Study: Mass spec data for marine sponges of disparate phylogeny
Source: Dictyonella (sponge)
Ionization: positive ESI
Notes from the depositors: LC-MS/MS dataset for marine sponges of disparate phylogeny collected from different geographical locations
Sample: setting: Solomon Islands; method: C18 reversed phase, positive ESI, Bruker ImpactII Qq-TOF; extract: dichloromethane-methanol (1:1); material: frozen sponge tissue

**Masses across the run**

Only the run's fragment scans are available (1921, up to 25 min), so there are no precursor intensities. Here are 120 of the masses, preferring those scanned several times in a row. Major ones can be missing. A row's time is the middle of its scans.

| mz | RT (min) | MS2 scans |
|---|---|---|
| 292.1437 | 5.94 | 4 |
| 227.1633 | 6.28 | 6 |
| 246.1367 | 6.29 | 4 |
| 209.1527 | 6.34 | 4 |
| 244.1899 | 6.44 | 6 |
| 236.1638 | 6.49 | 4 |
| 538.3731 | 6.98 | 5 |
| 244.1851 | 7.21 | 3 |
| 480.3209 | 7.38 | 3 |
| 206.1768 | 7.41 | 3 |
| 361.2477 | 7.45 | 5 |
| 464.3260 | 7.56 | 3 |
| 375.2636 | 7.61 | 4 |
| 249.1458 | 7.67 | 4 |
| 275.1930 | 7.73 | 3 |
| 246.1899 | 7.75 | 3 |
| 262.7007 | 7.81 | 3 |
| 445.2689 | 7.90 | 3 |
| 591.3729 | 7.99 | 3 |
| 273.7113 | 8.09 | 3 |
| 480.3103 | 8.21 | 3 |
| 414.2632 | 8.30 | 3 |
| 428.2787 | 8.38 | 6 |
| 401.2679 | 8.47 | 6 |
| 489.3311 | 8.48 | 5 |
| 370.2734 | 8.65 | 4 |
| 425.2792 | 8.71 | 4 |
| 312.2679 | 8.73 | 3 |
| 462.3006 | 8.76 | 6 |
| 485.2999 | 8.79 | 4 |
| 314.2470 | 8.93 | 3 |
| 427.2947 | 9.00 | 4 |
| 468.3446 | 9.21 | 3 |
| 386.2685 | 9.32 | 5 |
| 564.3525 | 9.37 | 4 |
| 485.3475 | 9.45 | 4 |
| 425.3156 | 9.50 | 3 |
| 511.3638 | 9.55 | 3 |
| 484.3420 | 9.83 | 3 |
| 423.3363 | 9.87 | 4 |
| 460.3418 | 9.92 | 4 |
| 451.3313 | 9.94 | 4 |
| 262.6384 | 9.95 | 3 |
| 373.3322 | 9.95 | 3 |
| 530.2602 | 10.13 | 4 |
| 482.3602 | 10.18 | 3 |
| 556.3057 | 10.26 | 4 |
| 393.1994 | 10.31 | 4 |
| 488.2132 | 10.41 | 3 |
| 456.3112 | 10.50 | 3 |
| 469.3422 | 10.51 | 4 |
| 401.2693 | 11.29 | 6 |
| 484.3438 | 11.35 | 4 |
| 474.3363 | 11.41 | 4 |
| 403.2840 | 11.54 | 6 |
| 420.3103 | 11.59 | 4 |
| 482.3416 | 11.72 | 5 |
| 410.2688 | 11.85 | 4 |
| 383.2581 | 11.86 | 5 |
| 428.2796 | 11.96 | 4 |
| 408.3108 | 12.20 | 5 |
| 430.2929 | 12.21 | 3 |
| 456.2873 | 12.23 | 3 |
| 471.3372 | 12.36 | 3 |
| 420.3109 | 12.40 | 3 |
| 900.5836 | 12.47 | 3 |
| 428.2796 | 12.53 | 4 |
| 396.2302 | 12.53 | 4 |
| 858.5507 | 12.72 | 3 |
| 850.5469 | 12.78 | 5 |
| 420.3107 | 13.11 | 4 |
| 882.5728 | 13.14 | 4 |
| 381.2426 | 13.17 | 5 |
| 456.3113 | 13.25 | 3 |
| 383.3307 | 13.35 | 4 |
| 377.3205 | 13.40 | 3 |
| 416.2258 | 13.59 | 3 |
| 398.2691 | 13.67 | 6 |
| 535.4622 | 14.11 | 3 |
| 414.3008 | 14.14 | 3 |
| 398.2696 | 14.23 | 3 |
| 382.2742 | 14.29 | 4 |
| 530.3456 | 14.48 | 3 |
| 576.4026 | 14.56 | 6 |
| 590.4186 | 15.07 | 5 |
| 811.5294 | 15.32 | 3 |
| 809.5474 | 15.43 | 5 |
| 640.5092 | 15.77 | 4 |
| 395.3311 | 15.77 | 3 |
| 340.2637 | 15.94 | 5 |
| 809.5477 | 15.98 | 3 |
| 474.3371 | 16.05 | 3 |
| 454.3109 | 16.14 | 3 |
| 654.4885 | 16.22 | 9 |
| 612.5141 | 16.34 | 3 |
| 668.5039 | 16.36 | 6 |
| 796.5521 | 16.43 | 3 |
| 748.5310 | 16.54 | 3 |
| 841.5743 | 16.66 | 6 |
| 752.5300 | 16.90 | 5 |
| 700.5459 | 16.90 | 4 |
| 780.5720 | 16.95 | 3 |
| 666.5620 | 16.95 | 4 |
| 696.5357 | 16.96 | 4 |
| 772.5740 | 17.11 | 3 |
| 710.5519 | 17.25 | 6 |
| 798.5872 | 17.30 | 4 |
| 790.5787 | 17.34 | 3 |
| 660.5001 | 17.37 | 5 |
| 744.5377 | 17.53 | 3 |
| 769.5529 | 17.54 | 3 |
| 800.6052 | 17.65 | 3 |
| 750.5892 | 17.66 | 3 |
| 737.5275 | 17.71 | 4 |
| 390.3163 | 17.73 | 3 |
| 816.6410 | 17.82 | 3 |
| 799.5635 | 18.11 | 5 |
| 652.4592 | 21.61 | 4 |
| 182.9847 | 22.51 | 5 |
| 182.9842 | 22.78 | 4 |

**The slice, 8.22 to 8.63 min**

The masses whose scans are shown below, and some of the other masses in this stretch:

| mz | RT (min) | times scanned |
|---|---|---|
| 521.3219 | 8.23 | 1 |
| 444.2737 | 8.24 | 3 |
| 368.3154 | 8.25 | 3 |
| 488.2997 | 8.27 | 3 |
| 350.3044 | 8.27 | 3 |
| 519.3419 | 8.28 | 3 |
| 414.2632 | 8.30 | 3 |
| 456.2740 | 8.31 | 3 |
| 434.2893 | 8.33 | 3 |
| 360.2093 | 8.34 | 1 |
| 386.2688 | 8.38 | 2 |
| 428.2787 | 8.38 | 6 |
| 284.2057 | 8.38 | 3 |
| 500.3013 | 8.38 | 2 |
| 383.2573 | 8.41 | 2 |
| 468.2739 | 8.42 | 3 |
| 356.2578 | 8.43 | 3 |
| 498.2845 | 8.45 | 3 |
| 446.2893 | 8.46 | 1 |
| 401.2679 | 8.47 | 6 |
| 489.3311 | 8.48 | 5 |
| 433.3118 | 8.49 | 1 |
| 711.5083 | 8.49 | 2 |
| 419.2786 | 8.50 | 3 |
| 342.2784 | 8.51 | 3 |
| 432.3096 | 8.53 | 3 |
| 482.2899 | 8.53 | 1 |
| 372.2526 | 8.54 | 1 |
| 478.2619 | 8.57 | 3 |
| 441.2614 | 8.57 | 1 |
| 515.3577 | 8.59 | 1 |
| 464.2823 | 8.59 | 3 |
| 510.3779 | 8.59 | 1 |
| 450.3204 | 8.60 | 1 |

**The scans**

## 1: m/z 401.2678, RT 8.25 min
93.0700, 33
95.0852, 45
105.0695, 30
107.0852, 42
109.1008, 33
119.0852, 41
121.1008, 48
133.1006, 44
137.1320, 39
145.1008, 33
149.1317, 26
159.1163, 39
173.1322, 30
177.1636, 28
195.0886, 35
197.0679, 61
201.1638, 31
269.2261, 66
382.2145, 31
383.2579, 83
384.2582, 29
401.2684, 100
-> The ion is C25H37O4+. Estimated probability 0.93.
Peak assignments: 401.2684 C25H37O4+ precursor; 383.2579 C25H35O3+; 269.2261 C20H29+; 201.1638 C15H21+; 177.1636 C13H21+; 173.1322 C13H17+; 159.1163 C12H15+; 149.1317 C11H17+; 145.1008 C11H13+; 133.1006 C10H13+; 119.0852 C9H11+; 109.1008 C8H13+; 107.0852 C8H11+; 105.0695 C8H9+; 95.0852 C7H11+; 93.0700 C7H9+
Candidates for C25H36O4 [M+H]+, with the chance of each: COC(=O)CCC(=O)OCC=C(C)C=CC=C(C)C=CC1=C(C)CCCC1(C)C 0.06; CC(C=CC1=C(C)CCCC1(C)C)=CC=CC(C)=CCOC(=O)CCCC(=O)O 0.05; CC(=O)OC(C)C(=O)OCC=C(C)C=CC=C(C)C=CC1=C(C)CCCC1(C)C 0.05; other 0.84

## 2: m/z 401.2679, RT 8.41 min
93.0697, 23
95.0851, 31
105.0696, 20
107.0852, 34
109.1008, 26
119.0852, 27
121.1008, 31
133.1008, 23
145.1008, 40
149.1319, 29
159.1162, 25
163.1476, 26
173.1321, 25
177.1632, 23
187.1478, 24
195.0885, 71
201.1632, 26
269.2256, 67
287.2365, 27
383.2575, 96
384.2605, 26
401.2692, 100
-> The ion is C25H37O4+. A better scan would help confirm this. Estimated probability 0.97.
Peak assignments: 401.2692 C25H37O4+ precursor; 383.2575 C25H35O3+; 287.2365 C20H31O+; 269.2256 C20H29+; 201.1632 C15H21+; 187.1478 C14H19+; 177.1632 C13H21+; 173.1321 C13H17+; 163.1476 C12H19+; 159.1162 C12H15+; 149.1319 C11H17+; 145.1008 C11H13+; 133.1008 C10H13+; 119.0852 C9H11+; 109.1008 C8H13+; 107.0852 C8H11+; 105.0696 C8H9+; 95.0851 C7H11+; 93.0697 C7H9+

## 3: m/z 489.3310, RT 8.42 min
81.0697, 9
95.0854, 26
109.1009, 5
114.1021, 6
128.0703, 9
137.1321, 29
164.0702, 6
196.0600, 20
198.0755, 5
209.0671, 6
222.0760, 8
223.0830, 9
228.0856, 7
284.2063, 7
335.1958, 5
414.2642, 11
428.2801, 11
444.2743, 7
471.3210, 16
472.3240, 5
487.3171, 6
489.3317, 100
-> Level 4: C28H45N2O5+.
Peak assignments: 489.3317 C28H45N2O5+ precursor; 471.3210 C28H43N2O4+; 444.2743 C26H38NO5+; 428.2801 C26H38NO4+; 414.2642 C25H36NO4+; 335.1958 C18H27N2O4+; 228.0856 C10H14NO5+; 222.0760 C11H12NO4+; 198.0755 C9H12NO4+; 196.0600 C9H10NO4+; 164.0702 C9H10NO2+; 128.0703 C6H10NO2+; 109.1009 C8H13+; 95.0854 C7H11+; 81.0697 C6H9+

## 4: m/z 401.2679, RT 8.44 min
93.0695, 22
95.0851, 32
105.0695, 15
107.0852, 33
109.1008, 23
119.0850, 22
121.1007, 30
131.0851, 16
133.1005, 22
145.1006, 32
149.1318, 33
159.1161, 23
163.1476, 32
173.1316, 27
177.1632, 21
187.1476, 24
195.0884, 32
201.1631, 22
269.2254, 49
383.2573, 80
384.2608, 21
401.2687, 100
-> The ion is C25H37O4+. Estimated probability 0.99.
Peak assignments: 401.2687 C25H37O4+ precursor; 383.2573 C25H35O3+; 269.2254 C20H29+; 201.1631 C15H21+; 187.1476 C14H19+; 177.1632 C13H21+; 173.1316 C13H17+; 163.1476 C12H19+; 159.1161 C12H15+; 149.1318 C11H17+; 145.1006 C11H13+; 133.1005 C10H13+; 131.0851 C10H11+; 119.0850 C9H11+; 109.1008 C8H13+; 107.0852 C8H11+; 105.0695 C8H9+; 95.0851 C7H11+; 93.0695 C7H9+

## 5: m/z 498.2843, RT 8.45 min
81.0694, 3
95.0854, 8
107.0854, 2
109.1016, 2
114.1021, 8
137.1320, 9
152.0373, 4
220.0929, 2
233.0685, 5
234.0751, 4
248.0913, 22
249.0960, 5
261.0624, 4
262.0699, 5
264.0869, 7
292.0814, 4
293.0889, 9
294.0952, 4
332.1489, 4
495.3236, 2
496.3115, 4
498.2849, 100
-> Small ions: 109.1016 C8H13+, 107.0854 C8H11+, 95.0854 C7H11+.

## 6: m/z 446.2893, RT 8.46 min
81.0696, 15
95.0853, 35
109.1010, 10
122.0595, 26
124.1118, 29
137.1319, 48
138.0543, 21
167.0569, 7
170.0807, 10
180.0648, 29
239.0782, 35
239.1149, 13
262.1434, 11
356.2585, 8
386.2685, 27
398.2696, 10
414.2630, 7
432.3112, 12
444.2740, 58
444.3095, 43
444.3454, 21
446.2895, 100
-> Tentative composition C26H40NO5+. Estimated probability 0.83.
Peak assignments: 446.2895 C26H40NO5+ precursor; 414.2630 C25H36NO4+; 398.2696 C25H36NO3+; 386.2685 C24H36NO3+; 356.2585 C23H34NO2+; 262.1434 C15H20NO3+; 180.0648 C9H10NO3+; 170.0807 C8H12NO3+; 138.0543 C7H8NO2+; 124.1118 C8H14N+; 122.0595 C7H8NO+; 109.1010 C8H13+; 95.0853 C7H11+; 81.0696 C6H9+

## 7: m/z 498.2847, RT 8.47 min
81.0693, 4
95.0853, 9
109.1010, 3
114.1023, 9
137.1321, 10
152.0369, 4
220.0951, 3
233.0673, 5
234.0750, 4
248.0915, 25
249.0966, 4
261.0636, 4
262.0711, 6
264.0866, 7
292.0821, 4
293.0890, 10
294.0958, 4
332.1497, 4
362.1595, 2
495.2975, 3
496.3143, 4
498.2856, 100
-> Small ions: 109.1010 C8H13+, 95.0853 C7H11+.

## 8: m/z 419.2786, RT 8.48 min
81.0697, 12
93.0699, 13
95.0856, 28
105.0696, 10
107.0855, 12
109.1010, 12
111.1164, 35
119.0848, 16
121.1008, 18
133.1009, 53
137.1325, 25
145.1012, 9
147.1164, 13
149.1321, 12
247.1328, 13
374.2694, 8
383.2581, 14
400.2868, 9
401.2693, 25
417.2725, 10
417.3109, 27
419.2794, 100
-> The ion is C25H39O5+. Estimated probability 0.99.
Peak assignments: 401.2693 C25H37O4+; 383.2581 C25H35O3+; 247.1328 C15H19O3+; 149.1321 C11H17+; 147.1164 C11H15+; 145.1012 C11H13+; 133.1009 C10H13+; 119.0848 C9H11+; 111.1164 C8H15+; 109.1010 C8H13+; 107.0855 C8H11+; 105.0696 C8H9+; 95.0856 C7H11+; 93.0699 C7H9+; 81.0697 C6H9+

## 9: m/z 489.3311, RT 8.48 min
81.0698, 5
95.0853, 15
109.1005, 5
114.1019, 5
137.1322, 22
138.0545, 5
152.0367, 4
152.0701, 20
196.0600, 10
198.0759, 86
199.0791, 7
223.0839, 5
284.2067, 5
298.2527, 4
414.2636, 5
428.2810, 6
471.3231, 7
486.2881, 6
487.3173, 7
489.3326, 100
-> Formula candidates: C28H45N2O5+ 0.85. Assuming C28H45N2O5+: assigned product ions: 471.3231 C28H43N2O4+, 428.2810 C26H38NO4+, 414.2636 C25H36NO4+, 298.2527 C21H32N+, 198.0759 C9H12NO4+, 196.0600 C9H10NO4+, 152.0701 C8H10NO2+, 138.0545 C7H8NO2+, 109.1005 C8H13+, 95.0853 C7H11+, 81.0698 C6H9+.

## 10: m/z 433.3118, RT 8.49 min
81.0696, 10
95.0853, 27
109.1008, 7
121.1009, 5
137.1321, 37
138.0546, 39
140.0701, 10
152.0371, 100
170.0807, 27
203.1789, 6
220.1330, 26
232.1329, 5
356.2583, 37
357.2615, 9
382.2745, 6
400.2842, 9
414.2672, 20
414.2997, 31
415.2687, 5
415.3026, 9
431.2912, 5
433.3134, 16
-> Tentative composition C26H42NO4+. What was isolated is the M+1 isotope of that ion. Estimated probability 0.54.

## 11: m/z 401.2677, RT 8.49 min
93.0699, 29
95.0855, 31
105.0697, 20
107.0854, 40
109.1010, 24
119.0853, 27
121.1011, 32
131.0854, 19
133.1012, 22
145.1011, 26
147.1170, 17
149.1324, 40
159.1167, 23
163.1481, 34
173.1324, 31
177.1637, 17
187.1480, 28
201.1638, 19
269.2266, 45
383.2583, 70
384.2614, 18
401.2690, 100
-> The ion is C25H37O4+. Estimated probability 0.99.
Peak assignments: 401.2690 C25H37O4+ precursor; 383.2583 C25H35O3+; 269.2266 C20H29+; 201.1638 C15H21+; 187.1480 C14H19+; 177.1637 C13H21+; 173.1324 C13H17+; 163.1481 C12H19+; 159.1167 C12H15+; 149.1324 C11H17+; 147.1170 C11H15+; 145.1011 C11H13+; 133.1012 C10H13+; 131.0854 C10H11+; 119.0853 C9H11+; 109.1010 C8H13+; 107.0854 C8H11+; 105.0697 C8H9+; 95.0855 C7H11+; 93.0699 C7H9+

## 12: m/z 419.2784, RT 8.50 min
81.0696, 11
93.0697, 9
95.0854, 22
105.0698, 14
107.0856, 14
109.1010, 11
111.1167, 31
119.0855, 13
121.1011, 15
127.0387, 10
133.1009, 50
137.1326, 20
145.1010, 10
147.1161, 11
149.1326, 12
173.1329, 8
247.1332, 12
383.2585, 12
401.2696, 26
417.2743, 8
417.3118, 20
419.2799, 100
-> The ion is C25H39O5+. Estimated probability 0.99.
Peak assignments: 401.2696 C25H37O4+; 383.2585 C25H35O3+; 247.1332 C15H19O3+; 173.1329 C13H17+; 149.1326 C11H17+; 147.1161 C11H15+; 145.1010 C11H13+; 133.1009 C10H13+; 127.0387 C6H7O3+; 119.0855 C9H11+; 111.1167 C8H15+; 109.1010 C8H13+; 107.0856 C8H11+; 105.0698 C8H9+; 95.0854 C7H11+; 93.0697 C7H9+; 81.0696 C6H9+

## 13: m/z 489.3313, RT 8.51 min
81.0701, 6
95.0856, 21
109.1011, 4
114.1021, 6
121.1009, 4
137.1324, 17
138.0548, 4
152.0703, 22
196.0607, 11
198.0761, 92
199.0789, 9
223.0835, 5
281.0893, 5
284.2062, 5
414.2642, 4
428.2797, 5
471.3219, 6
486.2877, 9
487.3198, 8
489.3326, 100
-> Small ions: 95.0856 C7H11+, 81.0701 C6H9+.

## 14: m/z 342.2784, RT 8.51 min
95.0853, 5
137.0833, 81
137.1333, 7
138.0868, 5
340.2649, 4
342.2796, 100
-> Tentative composition C23H36NO+. Estimated probability 0.56.
Peak assignments: 342.2796 C23H36NO+ precursor; 95.0853 C7H11+

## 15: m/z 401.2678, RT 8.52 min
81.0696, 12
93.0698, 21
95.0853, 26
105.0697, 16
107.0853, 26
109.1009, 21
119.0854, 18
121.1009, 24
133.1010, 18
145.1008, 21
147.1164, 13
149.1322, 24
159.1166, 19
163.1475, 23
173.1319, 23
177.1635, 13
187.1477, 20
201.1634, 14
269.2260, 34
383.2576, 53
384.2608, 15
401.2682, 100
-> The ion is C25H37O4+. Estimated probability 1.00. Likely class: Prenol lipids.
Peak assignments: 401.2682 C25H37O4+ precursor; 383.2576 C25H35O3+; 269.2260 C20H29+; 201.1634 C15H21+; 187.1477 C14H19+; 177.1635 C13H21+; 173.1319 C13H17+; 163.1475 C12H19+; 159.1166 C12H15+; 149.1322 C11H17+; 147.1164 C11H15+; 145.1008 C11H13+; 133.1010 C10H13+; 119.0854 C9H11+; 109.1009 C8H13+; 107.0853 C8H11+; 105.0697 C8H9+; 95.0853 C7H11+; 93.0698 C7H9+; 81.0696 C6H9+

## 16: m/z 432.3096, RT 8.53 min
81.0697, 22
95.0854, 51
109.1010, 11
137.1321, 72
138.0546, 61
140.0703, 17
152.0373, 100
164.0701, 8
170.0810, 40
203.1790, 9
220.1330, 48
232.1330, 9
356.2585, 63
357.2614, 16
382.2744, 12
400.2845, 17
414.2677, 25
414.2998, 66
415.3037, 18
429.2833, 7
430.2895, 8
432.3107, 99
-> Tentative composition C26H42NO4+. Estimated probability 0.79.
Peak assignments: 432.3107 C26H42NO4+ precursor; 414.2998 C26H40NO3+; 400.2845 C25H38NO3+; 382.2744 C25H36NO2+; 356.2585 C23H34NO2+; 232.1330 C14H18NO2+; 220.1330 C13H18NO2+; 203.1790 C15H23+; 170.0810 C8H12NO3+; 164.0701 C9H10NO2+; 140.0703 C7H10NO2+; 138.0546 C7H8NO2+; 109.1010 C8H13+; 95.0854 C7H11+; 81.0697 C6H9+

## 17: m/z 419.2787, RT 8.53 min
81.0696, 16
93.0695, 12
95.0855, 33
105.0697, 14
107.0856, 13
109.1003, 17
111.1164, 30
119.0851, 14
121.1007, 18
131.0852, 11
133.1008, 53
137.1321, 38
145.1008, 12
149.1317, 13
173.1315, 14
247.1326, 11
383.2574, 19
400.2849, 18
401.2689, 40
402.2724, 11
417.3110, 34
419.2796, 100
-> The ion is C25H39O5+. Estimated probability 0.99.
Peak assignments: 419.2796 C25H39O5+ precursor; 401.2689 C25H37O4+; 383.2574 C25H35O3+; 247.1326 C15H19O3+; 173.1315 C13H17+; 149.1317 C11H17+; 145.1008 C11H13+; 133.1008 C10H13+; 131.0852 C10H11+; 119.0851 C9H11+; 111.1164 C8H15+; 109.1003 C8H13+; 107.0856 C8H11+; 105.0697 C8H9+; 95.0855 C7H11+; 93.0695 C7H9+; 81.0696 C6H9+

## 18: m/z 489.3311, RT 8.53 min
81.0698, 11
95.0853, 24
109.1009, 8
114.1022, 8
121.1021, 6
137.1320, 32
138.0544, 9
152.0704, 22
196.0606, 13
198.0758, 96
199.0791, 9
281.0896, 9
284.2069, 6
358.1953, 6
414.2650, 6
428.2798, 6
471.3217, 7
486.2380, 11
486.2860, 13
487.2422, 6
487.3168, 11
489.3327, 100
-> Formula candidates: C28H45N2O5+ 0.85. Assuming C28H45N2O5+: peaks explained: 471.3217 C28H43N2O4+, 428.2798 C26H38NO4+, 414.2650 C25H36NO4+, 198.0758 C9H12NO4+, 196.0606 C9H10NO4+, 152.0704 C8H10NO2+, 138.0544 C7H8NO2+, 109.1009 C8H13+, 95.0853 C7H11+, 81.0698 C6H9+.

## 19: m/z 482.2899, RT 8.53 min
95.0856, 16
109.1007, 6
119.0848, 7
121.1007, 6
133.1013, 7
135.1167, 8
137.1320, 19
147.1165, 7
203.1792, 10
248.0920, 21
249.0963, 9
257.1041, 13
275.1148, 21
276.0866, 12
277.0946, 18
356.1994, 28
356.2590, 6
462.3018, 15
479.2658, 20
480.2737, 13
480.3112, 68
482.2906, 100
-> Small ions: 147.1165 C11H15+, 135.1167 C10H15+, 133.1013 C10H13+, 95.0856 C7H11+.

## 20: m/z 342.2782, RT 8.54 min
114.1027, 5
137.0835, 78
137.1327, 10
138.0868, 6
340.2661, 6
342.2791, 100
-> Tentative composition C23H36NO+. Estimated probability 0.56.

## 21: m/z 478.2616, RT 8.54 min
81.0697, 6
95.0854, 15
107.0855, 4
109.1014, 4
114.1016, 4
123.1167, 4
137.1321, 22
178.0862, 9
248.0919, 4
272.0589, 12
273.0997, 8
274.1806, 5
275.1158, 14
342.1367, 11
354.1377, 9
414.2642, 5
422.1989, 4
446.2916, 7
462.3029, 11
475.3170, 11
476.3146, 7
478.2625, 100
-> Neutral losses: C4H8 to 422.1989. Small ions: 114.1016 C5H12N3+, 109.1014 C8H13+, 107.0855 C8H11+, 95.0854 C7H11+, 81.0697 C6H9+. Formula candidates: C26H40NO5S+ 0.30.

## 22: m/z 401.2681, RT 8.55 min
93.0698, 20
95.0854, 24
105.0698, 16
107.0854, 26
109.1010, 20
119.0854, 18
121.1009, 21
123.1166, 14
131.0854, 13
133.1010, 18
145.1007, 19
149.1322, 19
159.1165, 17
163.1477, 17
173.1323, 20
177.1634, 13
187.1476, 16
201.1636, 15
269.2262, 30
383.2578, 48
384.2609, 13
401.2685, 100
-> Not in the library, but it fragments like Bufalin (CC12CCC(O)CC1CCC1C2CCC2(C)C(c3ccc(=O)oc3)CCC12O) offset by +14.0157 = +CH2. Formula C25H36O4, [M+H]+. The formula is firmer than the structure.
Peak assignments: 401.2685 C25H37O4+ precursor; 383.2578 C25H35O3+; 269.2262 C20H29+; 201.1636 C15H21+; 187.1476 C14H19+; 173.1323 C13H17+; 163.1477 C12H19+; 159.1165 C12H15+; 149.1322 C11H17+; 145.1007 C11H13+; 133.1010 C10H13+; 131.0854 C10H11+; 119.0854 C9H11+; 109.1010 C8H13+; 107.0854 C8H11+; 105.0698 C8H9+; 95.0854 C7H11+; 93.0698 C7H9+

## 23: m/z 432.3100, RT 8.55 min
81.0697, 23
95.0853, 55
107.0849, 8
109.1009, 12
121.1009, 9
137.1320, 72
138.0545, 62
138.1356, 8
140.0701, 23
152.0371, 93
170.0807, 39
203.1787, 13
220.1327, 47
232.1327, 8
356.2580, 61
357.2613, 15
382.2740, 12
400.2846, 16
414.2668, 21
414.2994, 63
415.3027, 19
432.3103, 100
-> Tentative composition C26H42NO4+. Estimated probability 0.79.
Peak assignments: 432.3103 C26H42NO4+ precursor; 414.2994 C26H40NO3+; 400.2846 C25H38NO3+; 382.2740 C25H36NO2+; 356.2580 C23H34NO2+; 232.1327 C14H18NO2+; 220.1327 C13H18NO2+; 203.1787 C15H23+; 170.0807 C8H12NO3+; 140.0701 C7H10NO2+; 138.0545 C7H8NO2+; 109.1009 C8H13+; 107.0849 C8H11+; 95.0853 C7H11+; 81.0697 C6H9+

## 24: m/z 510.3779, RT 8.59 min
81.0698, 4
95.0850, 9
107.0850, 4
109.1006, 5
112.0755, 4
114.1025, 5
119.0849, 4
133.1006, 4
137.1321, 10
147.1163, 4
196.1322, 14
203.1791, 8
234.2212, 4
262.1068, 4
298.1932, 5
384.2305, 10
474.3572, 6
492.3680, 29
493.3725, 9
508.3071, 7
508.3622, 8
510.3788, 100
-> The ion is C29H52NO6+. Estimated probability 0.98.
Peak assignments: 510.3788 C29H52NO6+ precursor; 492.3680 C29H50NO5+; 474.3572 C29H48NO4+; 262.1068 C14H16NO4+; 234.2212 C16H28N+; 203.1791 C15H23+; 196.1322 C11H18NO2+; 147.1163 C11H15+; 133.1006 C10H13+; 119.0849 C9H11+; 112.0755 C6H10NO+; 109.1006 C8H13+; 107.0850 C8H11+; 95.0850 C7H11+; 81.0698 C6H9+

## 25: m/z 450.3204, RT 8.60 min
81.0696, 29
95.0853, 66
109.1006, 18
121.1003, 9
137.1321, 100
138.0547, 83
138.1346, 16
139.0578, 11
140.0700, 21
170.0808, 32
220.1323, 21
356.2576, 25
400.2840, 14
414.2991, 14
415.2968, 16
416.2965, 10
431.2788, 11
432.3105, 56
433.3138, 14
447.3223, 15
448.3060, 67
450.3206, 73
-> The ion is C26H44NO5+. Estimated probability 0.99.
Peak assignments: 450.3206 C26H44NO5+ precursor; 432.3105 C26H42NO4+; 414.2991 C26H40NO3+; 400.2840 C25H38NO3+; 356.2576 C23H34NO2+; 220.1323 C13H18NO2+; 170.0808 C8H12NO3+; 140.0700 C7H10NO2+; 138.0547 C7H8NO2+; 109.1006 C8H13+; 95.0853 C7H11+; 81.0696 C6H9+

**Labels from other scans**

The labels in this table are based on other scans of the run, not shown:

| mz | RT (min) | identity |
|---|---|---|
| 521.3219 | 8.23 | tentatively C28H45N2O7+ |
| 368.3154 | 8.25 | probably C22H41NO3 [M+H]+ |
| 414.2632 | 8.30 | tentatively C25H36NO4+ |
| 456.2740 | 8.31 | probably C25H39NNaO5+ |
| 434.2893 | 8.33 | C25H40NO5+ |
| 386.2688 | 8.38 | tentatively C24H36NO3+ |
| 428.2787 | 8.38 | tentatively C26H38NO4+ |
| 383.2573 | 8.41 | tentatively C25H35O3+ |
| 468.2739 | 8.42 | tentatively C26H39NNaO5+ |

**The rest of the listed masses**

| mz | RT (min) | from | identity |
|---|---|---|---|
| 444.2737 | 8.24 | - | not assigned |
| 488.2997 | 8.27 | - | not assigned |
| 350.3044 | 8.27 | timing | probably [M+H-H2O]+ of the molecule that gives 368.3154 (C22H41NO3) |
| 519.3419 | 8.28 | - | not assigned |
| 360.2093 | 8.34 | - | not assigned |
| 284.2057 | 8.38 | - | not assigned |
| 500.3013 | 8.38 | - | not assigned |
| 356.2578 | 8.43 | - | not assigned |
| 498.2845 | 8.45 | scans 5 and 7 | not assigned |
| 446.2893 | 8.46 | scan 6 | tentatively C26H40NO5+ |
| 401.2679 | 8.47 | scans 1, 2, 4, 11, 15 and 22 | probably C25H36O4 [M+H]+ |
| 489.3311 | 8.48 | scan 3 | C28H45N2O5+ |
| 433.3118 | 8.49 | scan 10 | perhaps an isotope peak of C26H42NO4+ |
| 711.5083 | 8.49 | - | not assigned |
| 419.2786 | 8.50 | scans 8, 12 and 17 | C25H39O5+ |
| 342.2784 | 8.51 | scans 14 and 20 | tentatively C23H36NO+ |
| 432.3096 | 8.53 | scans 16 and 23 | tentatively C26H42NO4+ |
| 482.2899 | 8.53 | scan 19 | not assigned |
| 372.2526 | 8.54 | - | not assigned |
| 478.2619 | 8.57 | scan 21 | not assigned |
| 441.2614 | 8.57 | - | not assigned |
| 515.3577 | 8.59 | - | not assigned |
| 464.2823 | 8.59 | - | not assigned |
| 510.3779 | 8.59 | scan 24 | C29H52NO6+ |
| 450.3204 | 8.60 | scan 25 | C26H44NO5+ |

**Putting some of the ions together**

- At 8.25 min, 2 masses probably come from one molecule, C22H41NO3: 368.3154 [M+H]+ and 350.3044 [M+H-H2O]+.